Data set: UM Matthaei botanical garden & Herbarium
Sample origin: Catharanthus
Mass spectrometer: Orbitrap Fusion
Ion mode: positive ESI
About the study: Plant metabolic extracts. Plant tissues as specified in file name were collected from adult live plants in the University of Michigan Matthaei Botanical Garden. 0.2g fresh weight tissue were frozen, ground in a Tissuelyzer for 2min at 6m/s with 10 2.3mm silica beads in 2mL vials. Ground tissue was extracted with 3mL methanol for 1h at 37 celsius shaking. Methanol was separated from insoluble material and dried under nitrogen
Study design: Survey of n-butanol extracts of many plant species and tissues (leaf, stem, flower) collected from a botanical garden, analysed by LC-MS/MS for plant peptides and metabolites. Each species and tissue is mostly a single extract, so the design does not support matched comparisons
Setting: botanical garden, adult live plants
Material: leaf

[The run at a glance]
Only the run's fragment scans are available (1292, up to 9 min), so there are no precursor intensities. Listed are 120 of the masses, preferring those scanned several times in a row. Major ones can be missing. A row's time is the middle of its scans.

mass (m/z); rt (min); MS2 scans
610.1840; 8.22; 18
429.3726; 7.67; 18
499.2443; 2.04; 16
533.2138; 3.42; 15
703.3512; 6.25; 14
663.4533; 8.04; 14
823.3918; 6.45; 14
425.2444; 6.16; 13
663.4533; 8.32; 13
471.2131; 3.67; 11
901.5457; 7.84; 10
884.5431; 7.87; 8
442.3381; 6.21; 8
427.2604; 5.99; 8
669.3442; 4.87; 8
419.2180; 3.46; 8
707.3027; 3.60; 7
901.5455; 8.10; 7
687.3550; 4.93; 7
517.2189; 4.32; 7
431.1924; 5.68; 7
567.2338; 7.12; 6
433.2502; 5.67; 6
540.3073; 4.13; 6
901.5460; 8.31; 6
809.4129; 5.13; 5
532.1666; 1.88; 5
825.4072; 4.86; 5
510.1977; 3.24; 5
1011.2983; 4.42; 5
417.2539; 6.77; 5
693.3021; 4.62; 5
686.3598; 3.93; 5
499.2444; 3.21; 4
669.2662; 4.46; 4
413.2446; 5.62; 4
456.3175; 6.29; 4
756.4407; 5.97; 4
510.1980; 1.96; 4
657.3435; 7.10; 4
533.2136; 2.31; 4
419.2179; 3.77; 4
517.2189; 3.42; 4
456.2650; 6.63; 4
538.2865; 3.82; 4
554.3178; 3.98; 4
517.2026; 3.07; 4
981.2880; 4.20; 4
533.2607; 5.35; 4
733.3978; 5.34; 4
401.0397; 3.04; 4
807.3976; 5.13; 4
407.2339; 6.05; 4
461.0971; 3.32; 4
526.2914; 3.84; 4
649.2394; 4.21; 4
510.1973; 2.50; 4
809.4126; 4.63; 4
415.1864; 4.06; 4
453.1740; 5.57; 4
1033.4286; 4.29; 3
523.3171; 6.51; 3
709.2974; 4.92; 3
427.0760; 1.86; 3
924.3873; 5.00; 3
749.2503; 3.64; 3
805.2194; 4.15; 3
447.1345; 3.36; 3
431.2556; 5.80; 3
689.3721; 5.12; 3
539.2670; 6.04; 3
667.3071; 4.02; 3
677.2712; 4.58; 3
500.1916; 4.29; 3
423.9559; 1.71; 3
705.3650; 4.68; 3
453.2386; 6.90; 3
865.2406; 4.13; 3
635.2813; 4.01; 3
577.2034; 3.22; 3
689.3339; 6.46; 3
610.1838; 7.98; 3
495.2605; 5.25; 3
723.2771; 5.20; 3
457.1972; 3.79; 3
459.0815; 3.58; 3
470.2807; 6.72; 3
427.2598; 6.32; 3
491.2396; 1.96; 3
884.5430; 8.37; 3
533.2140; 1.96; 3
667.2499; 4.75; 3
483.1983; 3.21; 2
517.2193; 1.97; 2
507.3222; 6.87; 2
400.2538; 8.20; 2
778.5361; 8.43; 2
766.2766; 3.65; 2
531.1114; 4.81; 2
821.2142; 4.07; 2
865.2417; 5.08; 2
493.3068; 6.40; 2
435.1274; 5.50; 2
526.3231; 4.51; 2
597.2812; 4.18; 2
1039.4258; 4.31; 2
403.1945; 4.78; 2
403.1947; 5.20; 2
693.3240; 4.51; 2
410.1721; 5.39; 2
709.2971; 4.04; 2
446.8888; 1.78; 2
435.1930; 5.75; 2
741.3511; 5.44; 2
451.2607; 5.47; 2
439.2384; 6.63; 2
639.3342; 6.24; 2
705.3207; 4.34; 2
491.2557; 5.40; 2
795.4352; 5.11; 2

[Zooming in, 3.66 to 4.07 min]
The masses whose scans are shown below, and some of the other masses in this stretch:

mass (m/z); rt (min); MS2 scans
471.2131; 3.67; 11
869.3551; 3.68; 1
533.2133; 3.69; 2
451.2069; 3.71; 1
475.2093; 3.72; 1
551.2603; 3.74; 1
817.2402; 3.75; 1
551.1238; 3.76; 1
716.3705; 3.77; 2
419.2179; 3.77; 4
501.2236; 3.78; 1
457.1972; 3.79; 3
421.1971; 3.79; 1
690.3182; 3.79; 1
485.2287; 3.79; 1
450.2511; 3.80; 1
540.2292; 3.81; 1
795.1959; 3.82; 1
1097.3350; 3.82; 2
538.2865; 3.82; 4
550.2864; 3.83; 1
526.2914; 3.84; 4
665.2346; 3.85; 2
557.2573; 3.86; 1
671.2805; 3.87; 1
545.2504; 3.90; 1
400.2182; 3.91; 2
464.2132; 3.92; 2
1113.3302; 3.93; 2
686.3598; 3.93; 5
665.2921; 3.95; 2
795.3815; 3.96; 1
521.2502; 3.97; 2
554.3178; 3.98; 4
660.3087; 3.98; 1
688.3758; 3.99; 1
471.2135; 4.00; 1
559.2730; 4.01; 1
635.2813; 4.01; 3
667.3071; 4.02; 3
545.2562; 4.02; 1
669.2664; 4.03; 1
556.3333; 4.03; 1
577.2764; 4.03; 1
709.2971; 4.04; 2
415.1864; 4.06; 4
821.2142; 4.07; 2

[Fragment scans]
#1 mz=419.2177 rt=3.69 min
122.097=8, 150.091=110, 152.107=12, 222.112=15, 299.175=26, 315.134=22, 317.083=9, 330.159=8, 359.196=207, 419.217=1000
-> Likely formula C22H30N2O6 ([M+H]+, ion C22H31N2O6+).
Peak formulas, by exact mass: m/z 122.097 C8H12N+; m/z 150.091 C9H12NO+; m/z 152.107 C9H14NO+; m/z 222.112 C12H16NO3+; m/z 299.175 C18H23N2O2+; m/z 315.134 C17H19N2O4+; m/z 359.196 C20H27N2O4+ (C2H4O2 lost); m/z 419.217 C22H31N2O6+ (precursor)

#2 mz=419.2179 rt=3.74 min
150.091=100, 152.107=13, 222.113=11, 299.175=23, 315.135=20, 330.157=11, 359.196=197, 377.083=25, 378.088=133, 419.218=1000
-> Ion formula C22H31N2O6+; adduct and structure open.
Peak formulas, by exact mass: m/z 150.091 C9H12NO+; m/z 152.107 C9H14NO+; m/z 222.113 C12H16NO3+; m/z 299.175 C18H23N2O2+; m/z 315.135 C17H19N2O4+; m/z 359.196 C20H27N2O4+ (C2H4O2 lost); m/z 419.218 C22H31N2O6+ (precursor)

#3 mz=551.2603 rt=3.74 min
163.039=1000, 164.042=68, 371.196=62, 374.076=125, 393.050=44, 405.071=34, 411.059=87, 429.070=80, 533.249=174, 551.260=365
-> Tentative composition C30H40NaO8+.
Peak formulas, by exact mass: m/z 163.039 C9H7O3+; m/z 533.249 C30H38NaO7+ (H2O lost); m/z 551.260 C30H40NaO8+ (precursor)

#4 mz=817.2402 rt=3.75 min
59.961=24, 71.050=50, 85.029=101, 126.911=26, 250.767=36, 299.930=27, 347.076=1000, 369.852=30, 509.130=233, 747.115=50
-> [M+H]+ of C35H44O22; a weak lead is Syringetin 3-rutinoside-7-glucoside, COc1cc(-c2oc3cc(OC4OC(CO)C(O)C(O)C4O)cc(O)c3c(=O)c2OC2OC(COC3OC(C)C(O)C(O)C3O)C(O)C(O)C2O)cc(OC)c1O or something close to it.
Peak formulas, by exact mass: m/z 71.050 C4H7O+; m/z 85.029 C4H5O2+; m/z 347.076 C17H15O8+; m/z 509.130 C23H25O13+

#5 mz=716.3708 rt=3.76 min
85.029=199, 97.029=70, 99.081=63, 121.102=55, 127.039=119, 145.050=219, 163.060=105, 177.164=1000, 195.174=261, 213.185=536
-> Likely formula C31H54O17 ([M+NH4]+, ion C31H58NO17+).
Peak formulas, by exact mass: m/z 85.029 C4H5O2+; m/z 97.029 C5H5O2+; m/z 99.081 C6H11O+; m/z 121.102 C9H13+; m/z 127.039 C6H7O3+; m/z 145.050 C6H9O4+; m/z 163.060 C6H11O5+; m/z 177.164 C13H21+; m/z 195.174 C13H23O+; m/z 213.185 C13H25O2+

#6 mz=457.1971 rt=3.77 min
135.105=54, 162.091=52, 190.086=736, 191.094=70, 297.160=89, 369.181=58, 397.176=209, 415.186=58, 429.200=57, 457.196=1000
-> Likely formula C24H28N2O7 ([M+H]+, ion C24H29N2O7+).
Peak formulas, by exact mass: m/z 162.091 C10H12NO+; m/z 190.086 C11H12NO2+; m/z 297.160 C18H21N2O2+; m/z 369.181 C21H25N2O4+ (C3H4O3 lost); m/z 397.176 C22H25N2O5+ (C2H4O2 lost); m/z 415.186 C22H27N2O6+ (C2H2O lost); m/z 429.200 C23H29N2O6+ (CO lost); m/z 457.196 C24H29N2O7+ (precursor)

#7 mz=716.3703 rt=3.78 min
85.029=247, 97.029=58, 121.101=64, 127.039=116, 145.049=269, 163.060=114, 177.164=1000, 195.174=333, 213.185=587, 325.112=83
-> Likely formula C31H54O17 ([M+NH4]+, ion C31H58NO17+).
Peak formulas, by exact mass: m/z 85.029 C4H5O2+; m/z 97.029 C5H5O2+; m/z 121.101 C9H13+; m/z 127.039 C6H7O3+; m/z 145.049 C6H9O4+; m/z 163.060 C6H11O5+; m/z 177.164 C13H21+; m/z 195.174 C13H23O+; m/z 213.185 C13H25O2+; m/z 325.112 C12H21O10+

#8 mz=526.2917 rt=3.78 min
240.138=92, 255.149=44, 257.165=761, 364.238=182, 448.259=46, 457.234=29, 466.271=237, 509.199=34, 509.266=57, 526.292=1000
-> Likely formula C29H39N3O6 ([M+H]+, ion C29H40N3O6+). Likely class: Plumeran-type alkaloids.
Peak formulas, by exact mass: m/z 240.138 C16H18NO+; m/z 255.149 C16H19N2O+; m/z 257.165 C16H21N2O+; m/z 364.238 C23H30N3O+; m/z 448.259 C27H34N3O3+ (C2H6O3 lost); m/z 466.271 C27H36N3O4+ (C2H4O2 lost); m/z 509.266 C29H37N2O6+ (NH3 lost); m/z 526.292 C29H40N3O6+ (precursor)

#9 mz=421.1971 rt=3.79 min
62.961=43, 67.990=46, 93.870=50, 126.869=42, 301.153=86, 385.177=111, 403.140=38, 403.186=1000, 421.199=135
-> Tentative composition C21H29N2O7+.
Peak formulas, by exact mass: m/z 385.177 C21H25N2O5+ (2 H2O lost); m/z 403.186 C21H27N2O6+ (H2O lost); m/z 421.199 C21H29N2O7+ (precursor)

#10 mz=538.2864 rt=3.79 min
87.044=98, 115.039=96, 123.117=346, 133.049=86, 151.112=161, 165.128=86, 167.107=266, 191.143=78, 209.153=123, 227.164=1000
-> Likely formula C24H40O12 ([M+NH4]+, ion C24H44NO12+).
Peak formulas, by exact mass: m/z 87.044 C4H7O2+; m/z 115.039 C5H7O3+; m/z 123.117 C9H15+; m/z 133.049 C5H9O4+; m/z 151.112 C10H15O+; m/z 165.128 C11H17O+; m/z 167.107 C10H15O2+; m/z 191.143 C13H19O+; m/z 209.153 C13H21O2+; m/z 227.164 C13H23O3+

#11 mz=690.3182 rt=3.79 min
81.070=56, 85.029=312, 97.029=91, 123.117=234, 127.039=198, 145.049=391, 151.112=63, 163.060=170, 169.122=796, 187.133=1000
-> Likely formula C28H48O18 ([M+NH4]+, ion C28H52NO18+).
Peak formulas, by exact mass: m/z 81.070 C6H9+; m/z 85.029 C4H5O2+; m/z 97.029 C5H5O2+; m/z 123.117 C9H15+; m/z 127.039 C6H7O3+; m/z 145.049 C6H9O4+; m/z 151.112 C10H15O+; m/z 163.060 C6H11O5+; m/z 169.122 C10H17O2+; m/z 187.133 C10H19O3+

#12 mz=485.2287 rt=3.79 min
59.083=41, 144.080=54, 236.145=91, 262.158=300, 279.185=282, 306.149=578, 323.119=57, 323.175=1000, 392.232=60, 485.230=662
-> Tentative composition C26H33N2O7+.
Peak formulas, by exact mass: m/z 144.080 C10H10N+; m/z 236.145 C17H18N+; m/z 262.158 C19H20N+; m/z 279.185 C19H23N2+; m/z 306.149 C20H20NO2+; m/z 323.175 C20H23N2O2+; m/z 485.230 C26H33N2O7+ (precursor)

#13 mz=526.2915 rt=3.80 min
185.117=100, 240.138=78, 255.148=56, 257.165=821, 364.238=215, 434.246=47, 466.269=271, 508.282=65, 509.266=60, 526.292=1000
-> Likely formula C29H39N3O6 ([M+H]+, ion C29H40N3O6+). Likely class: Plumeran-type alkaloids.
Peak formulas, by exact mass: m/z 185.117 C10H17O3+; m/z 240.138 C16H18NO+; m/z 257.165 C16H21N2O+; m/z 364.238 C23H30N3O+; m/z 466.269 C27H36N3O4+ (C2H4O2 lost); m/z 508.282 C29H38N3O5+ (H2O lost); m/z 509.266 C29H37N2O6+ (NH3 lost); m/z 526.292 C29H40N3O6+ (precursor)

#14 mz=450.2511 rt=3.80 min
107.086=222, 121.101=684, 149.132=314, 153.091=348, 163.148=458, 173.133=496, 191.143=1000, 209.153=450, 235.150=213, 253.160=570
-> Small ions: 173.133 C13H17+, 163.148 C12H19+, 149.132 C11H17+, 121.101 C9H13+, 107.086 C8H11+. Formula: undetermined. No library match.

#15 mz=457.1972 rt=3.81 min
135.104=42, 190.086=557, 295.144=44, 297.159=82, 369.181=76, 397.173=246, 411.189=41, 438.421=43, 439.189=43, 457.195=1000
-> Likely formula C24H28N2O7 ([M+H]+, ion C24H29N2O7+).
Peak formulas, by exact mass: m/z 190.086 C11H12NO2+; m/z 295.144 C18H19N2O2+; m/z 297.159 C18H21N2O2+; m/z 369.181 C21H25N2O4+ (C3H4O3 lost); m/z 457.195 C24H29N2O7+ (precursor)

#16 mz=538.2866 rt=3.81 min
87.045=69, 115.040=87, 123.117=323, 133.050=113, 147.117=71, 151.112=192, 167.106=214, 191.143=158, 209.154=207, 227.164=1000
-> Likely formula C24H40O12 ([M+NH4]+, ion C24H44NO12+).
Peak formulas, by exact mass: m/z 87.045 C4H7O2+; m/z 115.040 C5H7O3+; m/z 123.117 C9H15+; m/z 133.050 C5H9O4+; m/z 147.117 C11H15+; m/z 151.112 C10H15O+; m/z 167.106 C10H15O2+; m/z 191.143 C13H19O+; m/z 209.154 C13H21O2+; m/z 227.164 C13H23O3+

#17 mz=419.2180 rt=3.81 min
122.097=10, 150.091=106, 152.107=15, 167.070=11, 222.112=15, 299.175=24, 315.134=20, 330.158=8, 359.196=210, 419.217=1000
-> Likely formula C22H30N2O6 ([M+H]+, ion C22H31N2O6+).
Peak formulas, by exact mass: m/z 122.097 C8H12N+; m/z 150.091 C9H12NO+; m/z 152.107 C9H14NO+; m/z 167.070 C9H11O3+; m/z 222.112 C12H16NO3+; m/z 299.175 C18H23N2O2+; m/z 315.134 C17H19N2O4+; m/z 359.196 C20H27N2O4+ (C2H4O2 lost); m/z 419.217 C22H31N2O6+ (precursor)

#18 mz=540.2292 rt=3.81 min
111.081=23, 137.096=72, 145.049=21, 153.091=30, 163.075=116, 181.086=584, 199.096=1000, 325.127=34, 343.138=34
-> Ion formula C22H38NO14+; adduct and structure open. Likely class: Prenol lipids.
Peak formulas, by exact mass: m/z 137.096 C9H13O+; m/z 163.075 C10H11O2+; m/z 181.086 C10H13O3+; m/z 199.096 C10H15O4+

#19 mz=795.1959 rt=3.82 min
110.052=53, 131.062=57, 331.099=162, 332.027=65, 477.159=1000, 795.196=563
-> [M+Na]+ of C33H40O21; a weak lead is Myricetin 3-(2G-rhamnosylrutinoside), CC1OC(OCC2OC(Oc3c(-c4cc(O)c(O)c(O)c4)oc4cc(O)cc(O)c4c3=O)C(OC3OC(C)C(O)C(O)C3O)C(O)C2O)C(O)C(O)C1O or something close to it.
Peak formulas, by exact mass: m/z 331.099 C12H20NaO9+; m/z 795.196 C33H40NaO21+ (precursor)
Possible structures for C33H40O21 [M+Na]+ (probability): Myricetin 3-(2G-rhamnosylrutinoside), CC1OC(OCC2OC(Oc3c(-c4cc(O)c(O)c(O)c4)oc4cc(O)cc(O)c4c3=O)C(OC3OC(C)C(O)C(O)C3O)C(O)C2O)C(O)C(O)C1O, p=0.37; CC1OC(OC2C(Oc3c(-c4ccc(O)c(O)c4)oc4cc(OC5OC(CO)C(O)C(O)C5O)cc(O)c4c3=O)OC(CO)C(O)C2O)C(O)C(O)C1O, p=0.05; something else, p=0.58

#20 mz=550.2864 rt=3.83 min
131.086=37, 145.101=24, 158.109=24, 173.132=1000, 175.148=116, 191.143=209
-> Likely formula C25H40O12 ([M+NH4]+, ion C25H44NO12+).
Peak formulas, by exact mass: m/z 173.132 C13H17+; m/z 175.148 C13H19+; m/z 191.143 C13H19O+

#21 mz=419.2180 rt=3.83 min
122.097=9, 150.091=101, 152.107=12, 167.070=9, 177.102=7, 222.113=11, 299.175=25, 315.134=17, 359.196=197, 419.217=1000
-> Likely formula C22H30N2O6 ([M+H]+, ion C22H31N2O6+).
Peak formulas, by exact mass: m/z 122.097 C8H12N+; m/z 150.091 C9H12NO+; m/z 152.107 C9H14NO+; m/z 167.070 C9H11O3+; m/z 222.113 C12H16NO3+; m/z 299.175 C18H23N2O2+; m/z 315.134 C17H19N2O4+; m/z 359.196 C20H27N2O4+ (C2H4O2 lost); m/z 419.217 C22H31N2O6+ (precursor)

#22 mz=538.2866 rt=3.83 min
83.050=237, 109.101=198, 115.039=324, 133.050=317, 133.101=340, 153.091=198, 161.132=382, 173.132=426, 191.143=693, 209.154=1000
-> Likely formula C24H40O12 ([M+NH4]+, ion C24H44NO12+).
Peak formulas, by exact mass: m/z 83.050 C5H7O+; m/z 109.101 C8H13+; m/z 115.039 C5H7O3+; m/z 133.050 C5H9O4+; m/z 133.101 C10H13+; m/z 153.091 C9H13O2+; m/z 161.132 C12H17+; m/z 173.132 C13H17+; m/z 191.143 C13H19O+; m/z 209.154 C13H21O2+

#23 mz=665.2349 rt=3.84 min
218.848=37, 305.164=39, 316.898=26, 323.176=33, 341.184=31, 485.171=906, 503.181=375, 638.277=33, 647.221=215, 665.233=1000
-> Neutral losses: C6H10O5 to 503.181, C6H12O6 to 485.171. Candidate ion formulas, none certain: C34H37N2O12+, score 0.38; C32H38N2NaO12+, score 0.33; C31H43ClNaO12+, score 0.16. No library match.

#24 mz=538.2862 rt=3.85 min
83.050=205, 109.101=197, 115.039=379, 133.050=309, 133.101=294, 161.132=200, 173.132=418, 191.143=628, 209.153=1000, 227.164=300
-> Likely formula C24H40O12 ([M+NH4]+, ion C24H44NO12+).
Peak formulas, by exact mass: m/z 83.050 C5H7O+; m/z 109.101 C8H13+; m/z 115.039 C5H7O3+; m/z 133.050 C5H9O4+; m/z 133.101 C10H13+; m/z 161.132 C12H17+; m/z 173.132 C13H17+; m/z 191.143 C13H19O+; m/z 209.153 C13H21O2+; m/z 227.164 C13H23O3+

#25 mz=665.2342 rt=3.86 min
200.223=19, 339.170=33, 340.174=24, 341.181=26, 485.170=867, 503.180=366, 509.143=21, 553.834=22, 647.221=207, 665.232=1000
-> Neutral losses: C6H10O5 to 503.180, C6H12O6 to 485.170. Candidate ion formulas, none certain: C34H37N2O12+, score 0.35. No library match.

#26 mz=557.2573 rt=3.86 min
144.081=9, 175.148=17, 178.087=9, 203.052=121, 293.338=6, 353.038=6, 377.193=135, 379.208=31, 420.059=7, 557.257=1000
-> [M+Na]+ of C25H42O12; a weak lead is CC1=C(C=CC(C)OC2OC(CO)C(O)C(O)C2O)C(C)(C)CC(OC2OC(CO)C(O)C(O)C2O)C1 or something close to it.
Peak formulas, by exact mass: m/z 175.148 C13H19+; m/z 203.052 C6H12NaO6+; m/z 377.193 C19H30NaO6+; m/z 379.208 C19H32NaO6+; m/z 557.257 C25H42NaO12+ (precursor)

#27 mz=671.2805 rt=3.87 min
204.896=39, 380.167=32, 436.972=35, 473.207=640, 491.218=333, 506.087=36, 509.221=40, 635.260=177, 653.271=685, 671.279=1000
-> Neutral losses: H2O to 653.271, 2 H2O to 635.260, C6H12O6 to 491.218. Candidate ion formulas, none certain: C34H43N2O12+, score 0.41. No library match.

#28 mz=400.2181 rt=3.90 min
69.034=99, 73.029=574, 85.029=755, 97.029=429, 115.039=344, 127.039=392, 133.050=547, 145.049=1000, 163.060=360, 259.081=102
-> Likely formula C16H30O10 ([M+NH4]+, ion C16H34NO10+).
Peak formulas, by exact mass: m/z 69.034 C4H5O+; m/z 73.029 C3H5O2+; m/z 85.029 C4H5O2+; m/z 97.029 C5H5O2+; m/z 115.039 C5H7O3+; m/z 127.039 C6H7O3+; m/z 133.050 C5H9O4+; m/z 145.049 C6H9O4+; m/z 163.060 C6H11O5+
Possible structures for C16H30O10 [M+NH4]+ (probability): CC(C)CCOC1OC(COC2OCC(O)C(O)C2O)C(O)C(O)C1O, p=0.10; CCCCCOC1OC(COC2OCC(O)C(O)C2O)C(O)C(O)C1O (in silico), p=0.08; something else, p=0.82

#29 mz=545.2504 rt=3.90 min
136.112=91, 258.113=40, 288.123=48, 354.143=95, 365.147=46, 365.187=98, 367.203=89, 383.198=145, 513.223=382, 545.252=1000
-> Neutral losses: CH4O to 513.223, C6H10O5 to 383.198, C6H12O6 to 365.187. Small ions: 136.112 C9H14N+. Candidate ion formulas, none certain: C28H37N2O9+, score 0.12. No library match.

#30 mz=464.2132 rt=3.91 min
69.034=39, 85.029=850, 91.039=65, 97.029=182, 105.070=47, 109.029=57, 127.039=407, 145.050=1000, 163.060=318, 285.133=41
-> Likely formula C20H30O11 ([M+NH4]+, ion C20H34NO11+). Likely class: Organooxygen compounds.
Peak formulas, by exact mass: m/z 85.029 C4H5O2+; m/z 91.039 C3H7O3+; m/z 97.029 C5H5O2+; m/z 105.070 C8H9+; m/z 109.029 C6H5O2+; m/z 127.039 C6H7O3+; m/z 145.050 C6H9O4+; m/z 163.060 C6H11O5+; m/z 285.133 C14H21O6+
Possible structures for C20H30O11 [M+NH4]+ (probability): OCC1OC(OCC2OC(OCCc3ccccc3)C(O)C(O)C2O)C(O)C(O)C1O, p=0.13; Phenethyl sophoroside, OCC1OC(OC2C(OCCc3ccccc3)OC(CO)C(O)C2O)C(O)C(O)C1O, p=0.07; something else, p=0.80

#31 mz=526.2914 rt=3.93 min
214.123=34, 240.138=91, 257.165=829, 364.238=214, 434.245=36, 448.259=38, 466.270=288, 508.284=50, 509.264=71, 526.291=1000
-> Likely formula C29H39N3O6 ([M+H]+, ion C29H40N3O6+).
Peak formulas, by exact mass: m/z 214.123 C14H16NO+; m/z 240.138 C16H18NO+; m/z 257.165 C16H21N2O+; m/z 364.238 C23H30N3O+; m/z 434.245 C26H32N3O3+ (C3H8O3 lost); m/z 448.259 C27H34N3O3+ (C2H6O3 lost); m/z 466.270 C27H36N3O4+ (C2H4O2 lost); m/z 509.264 C29H37N2O6+ (NH3 lost); m/z 526.291 C29H40N3O6+ (precursor)

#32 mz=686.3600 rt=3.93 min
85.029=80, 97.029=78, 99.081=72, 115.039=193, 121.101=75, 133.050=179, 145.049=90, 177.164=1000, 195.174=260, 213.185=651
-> Likely formula C30H52O16 ([M+NH4]+, ion C30H56NO16+).
Peak formulas, by exact mass: m/z 85.029 C4H5O2+; m/z 97.029 C5H5O2+; m/z 99.081 C6H11O+; m/z 115.039 C5H7O3+; m/z 121.101 C9H13+; m/z 133.050 C5H9O4+; m/z 145.049 C6H9O4+; m/z 177.164 C13H21+; m/z 195.174 C13H23O+; m/z 213.185 C13H25O2+

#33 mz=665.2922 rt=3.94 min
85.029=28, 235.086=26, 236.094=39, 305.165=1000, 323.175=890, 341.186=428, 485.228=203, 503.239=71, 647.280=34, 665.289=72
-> Neutral losses: C6H12O6 to 485.228, C12H20O10 to 341.186. Candidate ion formulas, none certain: C32H45N2O13+, score 0.36. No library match.

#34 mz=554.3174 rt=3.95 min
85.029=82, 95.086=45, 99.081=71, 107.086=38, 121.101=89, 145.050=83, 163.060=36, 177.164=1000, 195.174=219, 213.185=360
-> Likely formula C25H44O12 ([M+NH4]+, ion C25H48NO12+).
Peak formulas, by exact mass: m/z 85.029 C4H5O2+; m/z 95.086 C7H11+; m/z 99.081 C6H11O+; m/z 121.101 C9H13+; m/z 145.050 C6H9O4+; m/z 177.164 C13H21+; m/z 195.174 C13H23O+; m/z 213.185 C13H25O2+

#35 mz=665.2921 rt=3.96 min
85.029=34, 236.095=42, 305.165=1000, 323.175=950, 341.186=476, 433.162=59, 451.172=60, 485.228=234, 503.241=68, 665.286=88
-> Neutral losses: C6H12O6 to 485.228, C12H20O10 to 341.186. Candidate ion formulas, none certain: C32H45N2O13+, score 0.38. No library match.

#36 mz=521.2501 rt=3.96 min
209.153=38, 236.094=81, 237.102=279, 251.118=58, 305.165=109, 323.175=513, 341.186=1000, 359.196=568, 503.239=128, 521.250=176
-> Likely formula C26H36N2O9 ([M+H]+, ion C26H37N2O9+).
Peak formulas, by exact mass: m/z 237.102 C15H13N2O+; m/z 251.118 C16H15N2O+; m/z 323.175 C20H23N2O2+; m/z 341.186 C20H25N2O3+; m/z 359.196 C20H27N2O4+; m/z 503.239 C26H35N2O8+ (H2O lost); m/z 521.250 C26H37N2O9+ (precursor)

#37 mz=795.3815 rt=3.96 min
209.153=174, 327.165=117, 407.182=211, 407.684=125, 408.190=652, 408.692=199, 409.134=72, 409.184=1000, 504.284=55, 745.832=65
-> Tentative composition C38H60NaO16+. This scan alone may not settle the call.
Peak formulas, by exact mass: m/z 209.153 C13H21O2+; m/z 327.165 C13H27O9+

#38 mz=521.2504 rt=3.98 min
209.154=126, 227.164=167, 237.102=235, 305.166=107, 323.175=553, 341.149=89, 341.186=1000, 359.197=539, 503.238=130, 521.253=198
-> Likely formula C26H36N2O9 ([M+H]+, ion C26H37N2O9+).
Peak formulas, by exact mass: m/z 209.154 C13H21O2+; m/z 227.164 C13H23O3+; m/z 237.102 C15H13N2O+; m/z 323.175 C20H23N2O2+; m/z 341.149 C19H21N2O4+; m/z 341.186 C20H25N2O3+; m/z 359.197 C20H27N2O4+; m/z 503.238 C26H35N2O8+ (H2O lost); m/z 521.253 C26H37N2O9+ (precursor)

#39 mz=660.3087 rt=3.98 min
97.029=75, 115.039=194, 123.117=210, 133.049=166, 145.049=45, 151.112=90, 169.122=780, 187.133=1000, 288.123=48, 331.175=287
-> Likely formula C27H46O17 ([M+NH4]+, ion C27H50NO17+).
Peak formulas, by exact mass: m/z 97.029 C5H5O2+; m/z 115.039 C5H7O3+; m/z 123.117 C9H15+; m/z 133.049 C5H9O4+; m/z 145.049 C6H9O4+; m/z 151.112 C10H15O+; m/z 169.122 C10H17O2+; m/z 187.133 C10H19O3+; m/z 288.123 C16H18NO4+; m/z 331.175 C16H27O7+

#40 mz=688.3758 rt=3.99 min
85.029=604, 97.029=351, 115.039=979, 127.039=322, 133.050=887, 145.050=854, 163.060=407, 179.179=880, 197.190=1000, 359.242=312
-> Likely formula C30H54O16 ([M+NH4]+, ion C30H58NO16+).
Peak formulas, by exact mass: m/z 85.029 C4H5O2+; m/z 97.029 C5H5O2+; m/z 115.039 C5H7O3+; m/z 127.039 C6H7O3+; m/z 133.050 C5H9O4+; m/z 145.050 C6H9O4+; m/z 163.060 C6H11O5+; m/z 179.179 C13H23+; m/z 197.190 C13H25O+; m/z 359.242 C19H35O6+

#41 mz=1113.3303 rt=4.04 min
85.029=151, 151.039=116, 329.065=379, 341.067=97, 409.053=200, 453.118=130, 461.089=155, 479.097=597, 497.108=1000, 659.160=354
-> Tentative composition C49H61O29+. This ion alone may not settle the call.
Peak formulas, by exact mass: m/z 85.029 C4H5O2+; m/z 151.039 C8H7O3+; m/z 329.065 C17H13O7+; m/z 341.067 C18H13O7+; m/z 453.118 C24H21O9+; m/z 461.089 C25H17O9+; m/z 479.097 C25H19O10+; m/z 497.108 C25H21O11+; m/z 659.160 C31H31O16+

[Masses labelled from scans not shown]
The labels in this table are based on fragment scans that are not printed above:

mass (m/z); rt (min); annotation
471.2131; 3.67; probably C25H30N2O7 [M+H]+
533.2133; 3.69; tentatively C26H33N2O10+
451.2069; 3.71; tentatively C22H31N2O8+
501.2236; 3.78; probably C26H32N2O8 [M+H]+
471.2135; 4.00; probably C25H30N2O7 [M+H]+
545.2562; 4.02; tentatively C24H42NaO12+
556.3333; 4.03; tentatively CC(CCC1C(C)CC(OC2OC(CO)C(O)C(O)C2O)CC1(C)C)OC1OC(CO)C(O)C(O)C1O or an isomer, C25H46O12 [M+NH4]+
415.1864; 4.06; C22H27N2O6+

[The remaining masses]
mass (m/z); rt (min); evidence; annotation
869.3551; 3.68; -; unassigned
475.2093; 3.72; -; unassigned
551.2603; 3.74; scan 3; tentatively C30H40NaO8+
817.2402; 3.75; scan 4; tentatively Syringetin 3-rutinoside-7-glucoside or an isomer, C35H44O22 [M+H]+
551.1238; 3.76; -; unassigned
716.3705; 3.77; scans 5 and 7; probably C31H54O17 [M+NH4]+
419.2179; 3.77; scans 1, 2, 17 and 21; probably C22H30N2O6 [M+H]+
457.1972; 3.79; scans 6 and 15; probably C24H28N2O7 [M+H]+
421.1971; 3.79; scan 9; tentatively C21H29N2O7+
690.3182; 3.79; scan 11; probably C28H48O18 [M+NH4]+
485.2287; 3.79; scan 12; tentatively C26H33N2O7+
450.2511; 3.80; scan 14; unassigned
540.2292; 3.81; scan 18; C22H38NO14+
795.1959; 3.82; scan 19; tentatively Myricetin 3-(2G-rhamnosylrutinoside) or an isomer, C33H40O21 [M+Na]+
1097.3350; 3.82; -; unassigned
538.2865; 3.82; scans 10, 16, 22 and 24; probably C24H40O12 [M+NH4]+
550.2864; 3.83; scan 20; probably C25H40O12 [M+NH4]+
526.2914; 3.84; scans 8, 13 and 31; probably C29H39N3O6 [M+H]+
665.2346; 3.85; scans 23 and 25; unassigned
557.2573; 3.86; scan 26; tentatively CC1=C(C=CC(C)OC2OC(CO)C(O)C(O)C2O)C(C)(C)CC(OC2OC(CO)C(O)C(O)C2O)C1 or an isomer, C25H42O12 [M+Na]+
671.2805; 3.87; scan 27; unassigned
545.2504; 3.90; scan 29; unassigned
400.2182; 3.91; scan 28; probably C16H30O10 [M+NH4]+
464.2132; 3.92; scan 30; probably C20H30O11 [M+NH4]+
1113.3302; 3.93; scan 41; tentatively C49H61O29+
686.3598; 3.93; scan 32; probably C30H52O16 [M+NH4]+
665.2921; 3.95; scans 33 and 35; unassigned
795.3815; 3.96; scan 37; tentatively C38H60NaO16+
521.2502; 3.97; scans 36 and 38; probably C26H36N2O9 [M+H]+
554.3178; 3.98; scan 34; probably C25H44O12 [M+NH4]+
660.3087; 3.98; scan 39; probably C27H46O17 [M+NH4]+
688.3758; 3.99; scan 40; probably C30H54O16 [M+NH4]+
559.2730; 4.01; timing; probably [M+Na]+ of the molecule that gives 554.3178 (C25H44O12)
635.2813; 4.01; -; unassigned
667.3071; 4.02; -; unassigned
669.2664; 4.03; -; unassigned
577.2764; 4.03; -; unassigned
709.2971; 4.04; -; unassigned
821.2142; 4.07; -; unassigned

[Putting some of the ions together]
- At 3.98 min, 2 masses probably come from one molecule, C25H44O12: 554.3178 [M+NH4]+ and 559.2730 [M+Na]+.